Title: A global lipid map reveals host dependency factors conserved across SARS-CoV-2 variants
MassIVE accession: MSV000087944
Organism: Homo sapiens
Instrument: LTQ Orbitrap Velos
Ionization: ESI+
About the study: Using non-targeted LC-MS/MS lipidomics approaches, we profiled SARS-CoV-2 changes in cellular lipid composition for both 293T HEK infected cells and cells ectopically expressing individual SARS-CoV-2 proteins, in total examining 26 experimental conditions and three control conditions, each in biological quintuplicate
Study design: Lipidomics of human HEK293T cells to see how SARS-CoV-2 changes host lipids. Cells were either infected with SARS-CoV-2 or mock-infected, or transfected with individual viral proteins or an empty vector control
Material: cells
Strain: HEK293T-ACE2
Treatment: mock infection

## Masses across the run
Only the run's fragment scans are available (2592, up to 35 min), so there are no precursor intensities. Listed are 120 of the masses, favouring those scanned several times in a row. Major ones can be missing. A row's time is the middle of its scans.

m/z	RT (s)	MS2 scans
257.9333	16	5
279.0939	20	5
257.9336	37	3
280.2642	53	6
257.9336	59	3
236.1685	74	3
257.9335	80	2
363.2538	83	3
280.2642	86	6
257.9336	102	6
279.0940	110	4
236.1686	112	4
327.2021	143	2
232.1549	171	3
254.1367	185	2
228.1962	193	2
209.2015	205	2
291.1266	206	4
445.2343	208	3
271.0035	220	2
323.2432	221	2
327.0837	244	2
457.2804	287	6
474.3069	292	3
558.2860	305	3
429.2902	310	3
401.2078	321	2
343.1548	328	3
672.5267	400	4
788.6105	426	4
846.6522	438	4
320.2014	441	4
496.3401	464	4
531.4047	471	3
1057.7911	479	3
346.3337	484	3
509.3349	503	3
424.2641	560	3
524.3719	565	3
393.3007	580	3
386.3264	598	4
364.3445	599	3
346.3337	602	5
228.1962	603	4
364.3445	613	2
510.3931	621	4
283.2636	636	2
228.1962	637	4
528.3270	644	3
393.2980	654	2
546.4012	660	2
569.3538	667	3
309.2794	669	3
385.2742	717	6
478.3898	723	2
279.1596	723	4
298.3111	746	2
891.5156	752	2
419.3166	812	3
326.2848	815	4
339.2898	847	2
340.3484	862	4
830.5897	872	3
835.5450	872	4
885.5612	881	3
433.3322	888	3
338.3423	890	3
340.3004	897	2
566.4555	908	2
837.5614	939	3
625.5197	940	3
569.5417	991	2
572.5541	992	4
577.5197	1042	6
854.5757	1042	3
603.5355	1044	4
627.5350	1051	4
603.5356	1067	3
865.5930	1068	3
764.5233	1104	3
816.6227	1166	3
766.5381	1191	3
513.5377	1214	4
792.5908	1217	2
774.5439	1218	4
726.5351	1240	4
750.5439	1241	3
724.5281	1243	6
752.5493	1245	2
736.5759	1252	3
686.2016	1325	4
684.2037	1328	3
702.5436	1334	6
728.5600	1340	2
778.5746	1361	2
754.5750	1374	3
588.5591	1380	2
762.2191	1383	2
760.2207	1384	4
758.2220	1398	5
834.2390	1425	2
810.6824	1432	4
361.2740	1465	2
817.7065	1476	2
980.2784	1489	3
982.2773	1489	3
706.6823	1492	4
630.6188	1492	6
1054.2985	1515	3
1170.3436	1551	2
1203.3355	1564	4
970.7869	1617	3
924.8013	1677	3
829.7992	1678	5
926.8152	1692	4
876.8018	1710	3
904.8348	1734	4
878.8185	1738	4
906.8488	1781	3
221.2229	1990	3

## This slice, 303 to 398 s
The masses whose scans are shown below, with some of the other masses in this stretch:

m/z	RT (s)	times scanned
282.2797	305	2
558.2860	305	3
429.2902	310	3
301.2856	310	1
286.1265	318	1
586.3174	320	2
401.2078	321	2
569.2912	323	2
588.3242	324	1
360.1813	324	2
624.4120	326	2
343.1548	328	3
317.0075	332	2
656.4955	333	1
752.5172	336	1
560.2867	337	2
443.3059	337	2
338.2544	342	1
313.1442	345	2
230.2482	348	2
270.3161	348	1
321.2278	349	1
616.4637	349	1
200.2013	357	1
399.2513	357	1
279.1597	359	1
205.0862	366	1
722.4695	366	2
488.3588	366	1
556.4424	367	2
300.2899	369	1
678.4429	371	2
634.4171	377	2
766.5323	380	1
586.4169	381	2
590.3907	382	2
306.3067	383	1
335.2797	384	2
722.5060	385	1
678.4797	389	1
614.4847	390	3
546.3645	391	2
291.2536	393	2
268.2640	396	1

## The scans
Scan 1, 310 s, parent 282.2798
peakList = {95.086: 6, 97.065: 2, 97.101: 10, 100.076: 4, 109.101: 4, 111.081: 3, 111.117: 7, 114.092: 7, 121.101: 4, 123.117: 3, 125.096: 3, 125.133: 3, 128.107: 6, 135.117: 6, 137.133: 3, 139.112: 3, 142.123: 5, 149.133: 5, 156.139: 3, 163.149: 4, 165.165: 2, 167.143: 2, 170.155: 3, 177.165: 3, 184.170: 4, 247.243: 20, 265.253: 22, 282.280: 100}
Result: Tentatively the lipid FA 18:1 amide (C18H35NO, [M+H]+). (p = 0.61).
Peak formulas, by exact mass: 282.280: C18H36NO+ (precursor); 265.253: C18H33O+ (NH3 lost); 247.243: C18H31+ (H2O + NH3 lost); 184.170: C11H22NO+ (C7H14 lost); 170.155: C10H20NO+ (C8H16 lost); 167.143: C11H19O+ (C7H17N lost); 165.165: C12H21+ (C6H15NO lost); 156.139: C9H18NO+ (C9H18 lost); 149.133: C11H17+; 142.123: C8H16NO+ (C10H20 lost); 139.112: C9H15O+ (C9H21N lost); 137.133: C10H17+ (C8H19NO lost); 135.117: C10H15+; 128.107: C7H14NO+ (C11H22 lost); 125.133: C9H17+ (C9H19NO lost); 125.096: C8H13O+ (C10H23N lost); 123.117: C9H15+ (C9H21NO lost); 121.101: C9H13+; 114.092: C6H12NO+ (C12H24 lost); 111.117: C8H15+ (C10H21NO lost); 111.081: C7H11O+ (C11H25N lost); 109.101: C8H13+ (C10H23NO lost); 100.076: C5H10NO+ (C13H26 lost); 97.101: C7H13+ (C11H23NO lost); 97.065: C6H9O+ (C12H27N lost); 95.086: C7H11+ (C11H25NO lost)

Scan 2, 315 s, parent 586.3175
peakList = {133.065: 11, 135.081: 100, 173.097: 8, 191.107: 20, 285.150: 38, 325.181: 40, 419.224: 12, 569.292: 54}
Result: Tentatively CC(C)(c1ccc(O)cc1)c1ccc(OCC(O)COc2ccc(C(C)(C)c3ccc(OCC4CO4)cc3)cc2)cc1 or a related isomer (C36H40O6, [M+NH4]+). (p = 0.50). Class: Benzene and substituted derivatives.
Chance of each structure for C36H40O6 [M+NH4]+: CC(C)(c1ccc(O)cc1)c1ccc(OCC(O)COc2ccc(C(C)(C)c3ccc(OCC4CO4)cc3)cc2)cc1: 39%; CC1(C)c2ccc(cc2)OCC(O)COc2ccc(cc2)C(C)(C)c2ccc(cc2)OCC(O)COc2ccc1cc2: 32%; something else: 29%
Peak formulas, by exact mass: 569.292: C36H41O6+ (NH3 lost); 419.224: C27H31O4+ (C9H13NO2 lost); 325.181: C21H25O3+; 285.150: C18H21O3+; 191.107: C12H15O2+; 173.097: C12H13O+; 135.081: C9H11O+; 133.065: C9H9O+

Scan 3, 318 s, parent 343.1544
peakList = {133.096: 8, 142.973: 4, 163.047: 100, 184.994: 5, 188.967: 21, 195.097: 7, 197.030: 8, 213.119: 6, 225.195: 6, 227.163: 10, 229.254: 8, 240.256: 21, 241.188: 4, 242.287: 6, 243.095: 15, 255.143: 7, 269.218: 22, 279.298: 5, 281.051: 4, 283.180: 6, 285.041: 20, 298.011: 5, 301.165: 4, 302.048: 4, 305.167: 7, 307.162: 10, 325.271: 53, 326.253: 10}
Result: Best ion formula, uncertain: C20H23O5+. This scan alone may not settle the call. Some main peaks are unassigned, so the spectrum may be mixed.

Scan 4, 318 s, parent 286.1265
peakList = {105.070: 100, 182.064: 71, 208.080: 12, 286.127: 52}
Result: Likely formula C17H19NOS ([M+H]+, ion C17H20NOS+). (p = 0.94). Class: Benzene and substituted derivatives.
Peak formulas, by exact mass: 286.127: C17H20NOS+ (precursor); 208.080: C11H14NOS+ (C6H6 lost); 182.064: C9H12NOS+ (C8H8 lost); 105.070: C8H9+ (C9H11NOS lost)

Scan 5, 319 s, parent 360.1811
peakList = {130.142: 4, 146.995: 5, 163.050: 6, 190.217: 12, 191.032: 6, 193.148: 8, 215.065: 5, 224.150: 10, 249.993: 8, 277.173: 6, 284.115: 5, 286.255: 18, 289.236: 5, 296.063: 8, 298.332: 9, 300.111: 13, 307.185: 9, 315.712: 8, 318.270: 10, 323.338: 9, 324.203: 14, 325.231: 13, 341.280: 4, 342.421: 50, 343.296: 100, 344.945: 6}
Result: Best ion formula, uncertain: C20H26NO5+. This scan alone may not settle the call. Some main peaks are unassigned, so the spectrum may be mixed.

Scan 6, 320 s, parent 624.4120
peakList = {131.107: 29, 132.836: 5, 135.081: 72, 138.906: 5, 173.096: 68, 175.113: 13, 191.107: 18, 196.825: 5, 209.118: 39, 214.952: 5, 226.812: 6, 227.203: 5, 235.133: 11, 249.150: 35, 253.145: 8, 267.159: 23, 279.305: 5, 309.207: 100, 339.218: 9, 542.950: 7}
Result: Candidate ion formulas, none certain: C34H58NO9+ 0.67. If C34H58NO9+: fragments: 339.218 C19H31O5+, 309.207 C18H29O4+, 279.305 C20H39+, 267.159 C15H23O4+, 253.145 C14H21O4+, 249.150 C15H21O3+, 235.133 C14H19O3+, 209.118 C12H17O3+, 191.107 C12H15O2+, 175.113 C12H15O+, 173.096 C12H13O+, 135.081 C9H11O+, 131.107 C7H15O2+.

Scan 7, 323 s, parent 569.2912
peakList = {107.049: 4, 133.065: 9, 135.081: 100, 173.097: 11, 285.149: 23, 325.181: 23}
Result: Appears at about the same time as scan 2, and the two masses fit one molecule, C36H40O6, as [M+NH4]+ there and [M+H]+ here. Tentatively CC(C)(c1ccc(O)cc1)c1ccc(OCC(O)COc2ccc(C(C)(C)c3ccc(OCC4CO4)cc3)cc2)cc1 or a related isomer (C36H40O6, [M+H]+). (p = 0.51). Class: Benzene and substituted derivatives.
Peak formulas, by exact mass: 325.181: C21H25O3+; 285.149: C18H21O3+; 173.097: C12H13O+; 135.081: C9H11O+; 133.065: C9H9O+; 107.049: C7H7O+

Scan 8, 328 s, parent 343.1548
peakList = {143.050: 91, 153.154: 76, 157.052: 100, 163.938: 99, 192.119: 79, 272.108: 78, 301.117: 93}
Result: Best ion formula, uncertain: C20H23O5+. This scan alone may not settle the call.

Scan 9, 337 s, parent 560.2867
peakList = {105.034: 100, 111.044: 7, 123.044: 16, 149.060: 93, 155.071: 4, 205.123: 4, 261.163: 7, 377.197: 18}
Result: Likely formula C30H38O9 ([M+NH4]+, ion C30H42NO9+). (p = 0.82).
Peak formulas, by exact mass: 377.197: C21H29O6+ (C9H13NO3 lost); 261.163: C20H21+; 205.123: C13H17O2+; 155.071: C8H11O3+; 149.060: C9H9O2+; 123.044: C7H7O2+; 111.044: C6H7O2+; 105.034: C7H5O+

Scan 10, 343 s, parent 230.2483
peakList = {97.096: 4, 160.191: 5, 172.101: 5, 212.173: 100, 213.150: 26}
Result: Best ion formula, uncertain: C14H32NO+. Some main peaks are unassigned, so the spectrum may be mixed.

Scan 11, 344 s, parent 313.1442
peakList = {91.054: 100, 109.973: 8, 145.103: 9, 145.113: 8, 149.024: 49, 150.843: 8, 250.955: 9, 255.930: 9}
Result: Tentatively Benzyl butyl phthalate, CCCCOC(=O)c1ccccc1C(=O)OCc1ccccc1 or a related isomer (C19H20O4, [M+H]+). (p = 0.64).
Peak formulas, by exact mass: 149.024: C8H5O3+ (C11H16O lost); 91.054: C7H7+

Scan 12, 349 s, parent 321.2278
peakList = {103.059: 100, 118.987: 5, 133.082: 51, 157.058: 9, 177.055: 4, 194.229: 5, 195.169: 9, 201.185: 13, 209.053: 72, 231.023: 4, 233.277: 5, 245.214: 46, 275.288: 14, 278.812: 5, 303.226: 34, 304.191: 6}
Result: Best ion formula, uncertain: C16H33O6+. This scan alone may not settle the call. Some main peaks are unassigned, so the spectrum may be mixed.

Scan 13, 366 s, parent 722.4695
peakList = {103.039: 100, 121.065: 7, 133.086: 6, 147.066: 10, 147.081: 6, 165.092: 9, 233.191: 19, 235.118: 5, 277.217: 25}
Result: Tentatively CC(C)(C)CC(C)(C)c1ccc(OCCOCCOCCOCCOCCOCCOCCOCCOCCOCCOCC(=O)O)cc1 (C36H64O13, [M+NH4]+). (p = 0.54).
Chance of each structure for C36H64O13 [M+NH4]+: CC(C)(C)CC(C)(C)c1ccc(OCCOCCOCCOCCOCCOCCOCCOCCOCCOCCOCC(=O)O)cc1: 54%; CCCCCCCCc1ccc(OCCOCCOCCOCCOCCOCCOCCOCCOCCOCCOCC(=O)O)cc1: 14%; something else: 32%
Peak formulas, by exact mass: 277.217: C18H29O2+; 235.118: C10H19O6+; 233.191: C16H25O+; 165.092: C10H13O2+; 147.081: C10H11O+; 147.066: C6H11O4+; 133.086: C6H13O3+; 121.065: C8H9O+; 103.039: C4H7O3+

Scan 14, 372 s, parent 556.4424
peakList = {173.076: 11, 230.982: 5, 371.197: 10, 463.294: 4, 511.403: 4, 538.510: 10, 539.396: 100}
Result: Ion formula C28H62NO9+; adduct and structure open. This scan alone may not settle the call. Some main peaks are unassigned, so the spectrum may be mixed.

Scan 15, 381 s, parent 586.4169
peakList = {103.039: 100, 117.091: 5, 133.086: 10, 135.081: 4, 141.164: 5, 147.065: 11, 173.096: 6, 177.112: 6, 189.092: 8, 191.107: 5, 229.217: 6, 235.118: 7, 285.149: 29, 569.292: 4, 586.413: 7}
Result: Best ion formula, uncertain: C28H60NO11+. (p = 0.56).
Peak formulas, by exact mass: 586.413: C28H60NO11+ (precursor); 285.149: C18H21O3+; 235.118: C10H19O6+; 229.217: C14H29O2+; 191.107: C12H15O2+; 189.092: C12H13O2+; 177.112: C8H17O4+; 173.096: C12H13O+; 147.065: C6H11O4+; 141.164: C10H21+; 135.081: C9H11O+; 133.086: C6H13O3+; 117.091: C6H13O2+; 103.039: C4H7O3+

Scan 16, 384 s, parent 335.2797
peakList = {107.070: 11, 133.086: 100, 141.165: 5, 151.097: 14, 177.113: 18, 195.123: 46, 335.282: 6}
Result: Tentatively 2-[2-[2-(2-decoxyethoxy)ethoxy]ethoxy]ethanol, CCCCCCCCCCOCCOCCOCCOCCO or a related isomer (C18H38O5, [M+H]+). (p = 0.63).
Peak formulas, by exact mass: 335.282: C18H39O5+ (precursor); 195.123: C8H19O5+ (C10H20 lost); 151.097: C6H15O4+ (C12H24O lost); 141.165: C10H21+ (C8H18O5 lost); 107.070: C4H11O3+

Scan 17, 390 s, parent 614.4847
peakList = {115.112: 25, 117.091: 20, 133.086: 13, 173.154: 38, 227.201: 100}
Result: Small ions: 173.154 C10H21O2+, 133.086 C6H13O3+, 117.091 C6H13O2+, 115.112 C7H15O+.

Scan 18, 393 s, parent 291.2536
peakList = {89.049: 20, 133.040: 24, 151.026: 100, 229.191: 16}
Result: Ion formula C16H35O4+; adduct and structure open. This scan alone may not settle the call. Some main peaks are unassigned, so the spectrum may be mixed.

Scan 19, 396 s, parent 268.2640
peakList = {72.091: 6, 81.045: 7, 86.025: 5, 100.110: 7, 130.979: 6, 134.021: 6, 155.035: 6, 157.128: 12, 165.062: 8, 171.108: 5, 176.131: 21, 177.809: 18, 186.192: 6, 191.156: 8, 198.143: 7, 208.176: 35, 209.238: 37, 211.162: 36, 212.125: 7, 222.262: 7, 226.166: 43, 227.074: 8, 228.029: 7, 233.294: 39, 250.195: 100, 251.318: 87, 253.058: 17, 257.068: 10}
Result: Best ion formula, uncertain: C17H34NO+. This scan alone may not settle the call. Some main peaks are unassigned, so the spectrum may be mixed.

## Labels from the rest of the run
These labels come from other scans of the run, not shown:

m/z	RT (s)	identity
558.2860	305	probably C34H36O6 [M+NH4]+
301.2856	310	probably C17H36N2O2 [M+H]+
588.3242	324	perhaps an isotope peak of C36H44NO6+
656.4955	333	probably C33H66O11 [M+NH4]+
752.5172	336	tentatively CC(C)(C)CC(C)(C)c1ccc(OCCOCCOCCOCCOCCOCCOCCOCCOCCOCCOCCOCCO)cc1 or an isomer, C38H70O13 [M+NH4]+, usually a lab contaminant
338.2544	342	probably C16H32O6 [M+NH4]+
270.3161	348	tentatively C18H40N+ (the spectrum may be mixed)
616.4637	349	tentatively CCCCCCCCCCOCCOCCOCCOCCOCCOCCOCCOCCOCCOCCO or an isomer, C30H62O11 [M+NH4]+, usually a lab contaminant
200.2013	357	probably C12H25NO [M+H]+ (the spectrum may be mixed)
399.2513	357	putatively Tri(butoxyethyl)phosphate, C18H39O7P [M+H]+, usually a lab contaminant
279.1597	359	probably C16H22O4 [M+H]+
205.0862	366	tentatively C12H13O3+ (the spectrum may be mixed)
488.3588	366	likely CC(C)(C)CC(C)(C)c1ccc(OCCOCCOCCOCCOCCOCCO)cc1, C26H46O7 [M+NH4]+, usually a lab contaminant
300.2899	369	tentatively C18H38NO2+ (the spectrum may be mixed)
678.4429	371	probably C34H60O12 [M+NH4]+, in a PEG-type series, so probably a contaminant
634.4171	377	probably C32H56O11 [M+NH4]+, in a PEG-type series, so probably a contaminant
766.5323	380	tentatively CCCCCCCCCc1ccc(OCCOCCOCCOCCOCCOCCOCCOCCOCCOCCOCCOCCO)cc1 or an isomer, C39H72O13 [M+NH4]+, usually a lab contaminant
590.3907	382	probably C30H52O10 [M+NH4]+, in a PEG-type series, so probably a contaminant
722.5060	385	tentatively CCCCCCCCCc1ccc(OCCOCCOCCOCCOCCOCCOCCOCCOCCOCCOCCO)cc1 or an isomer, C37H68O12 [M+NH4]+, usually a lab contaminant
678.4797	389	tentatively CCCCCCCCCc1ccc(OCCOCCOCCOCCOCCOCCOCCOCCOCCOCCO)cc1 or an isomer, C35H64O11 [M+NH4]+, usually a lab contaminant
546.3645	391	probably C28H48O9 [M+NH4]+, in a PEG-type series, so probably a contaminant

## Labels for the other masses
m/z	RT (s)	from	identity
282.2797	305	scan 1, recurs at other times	tentatively FA 18:1 amide, C18H35NO [M+H]+, usually a lab contaminant (perhaps background, or a peak's tail)
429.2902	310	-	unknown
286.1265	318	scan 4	probably C17H19NOS [M+H]+
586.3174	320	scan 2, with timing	probably [M+NH4]+ of the molecule that gives 569.2912 (C36H40O6), usually a lab contaminant
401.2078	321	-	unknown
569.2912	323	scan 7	tentatively CC(C)(c1ccc(O)cc1)c1ccc(OCC(O)COc2ccc(C(C)(C)c3ccc(OCC4CO4)cc3)cc2)cc1 or an isomer, C36H40O6 [M+H]+, usually a lab contaminant
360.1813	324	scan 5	tentatively C20H26NO5+ (the spectrum may be mixed)
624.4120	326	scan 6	unknown
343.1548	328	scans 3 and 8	tentatively C20H23O5+ (the spectrum may be mixed)
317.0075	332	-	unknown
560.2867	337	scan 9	probably C30H38O9 [M+NH4]+
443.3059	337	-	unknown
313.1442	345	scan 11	tentatively Benzyl butyl phthalate or an isomer, C19H20O4 [M+H]+, usually a lab contaminant
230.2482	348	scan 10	tentatively C14H32NO+ (the spectrum may be mixed)
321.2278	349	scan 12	tentatively C16H33O6+ (the spectrum may be mixed)
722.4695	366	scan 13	tentatively CC(C)(C)CC(C)(C)c1ccc(OCCOCCOCCOCCOCCOCCOCCOCCOCCOCCOCC(=O)O)cc1, C36H64O13 [M+NH4]+, usually a lab contaminant
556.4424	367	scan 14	probably C28H62NO9+ (the spectrum may be mixed)
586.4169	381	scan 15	tentatively C28H60NO11+
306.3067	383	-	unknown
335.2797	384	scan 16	tentatively 2-[2-[2-(2-decoxyethoxy)ethoxy]ethoxy]ethanol or an isomer, C18H38O5 [M+H]+, usually a lab contaminant
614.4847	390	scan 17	unknown
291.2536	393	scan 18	probably C16H35O4+ (the spectrum may be mixed)
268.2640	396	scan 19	tentatively C17H34NO+ (the spectrum may be mixed)

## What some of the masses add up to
- At 323 s, 2 masses probably come from one molecule, tentatively CC(C)(c1ccc(O)cc1)c1ccc(OCC(O)COc2ccc(C(C)(C)c3ccc(OCC4CO4)cc3)cc2)cc1 or an isomer (C36H40O6), usually a lab contaminant: 569.2912 [M+H]+ and 586.3174 [M+NH4]+.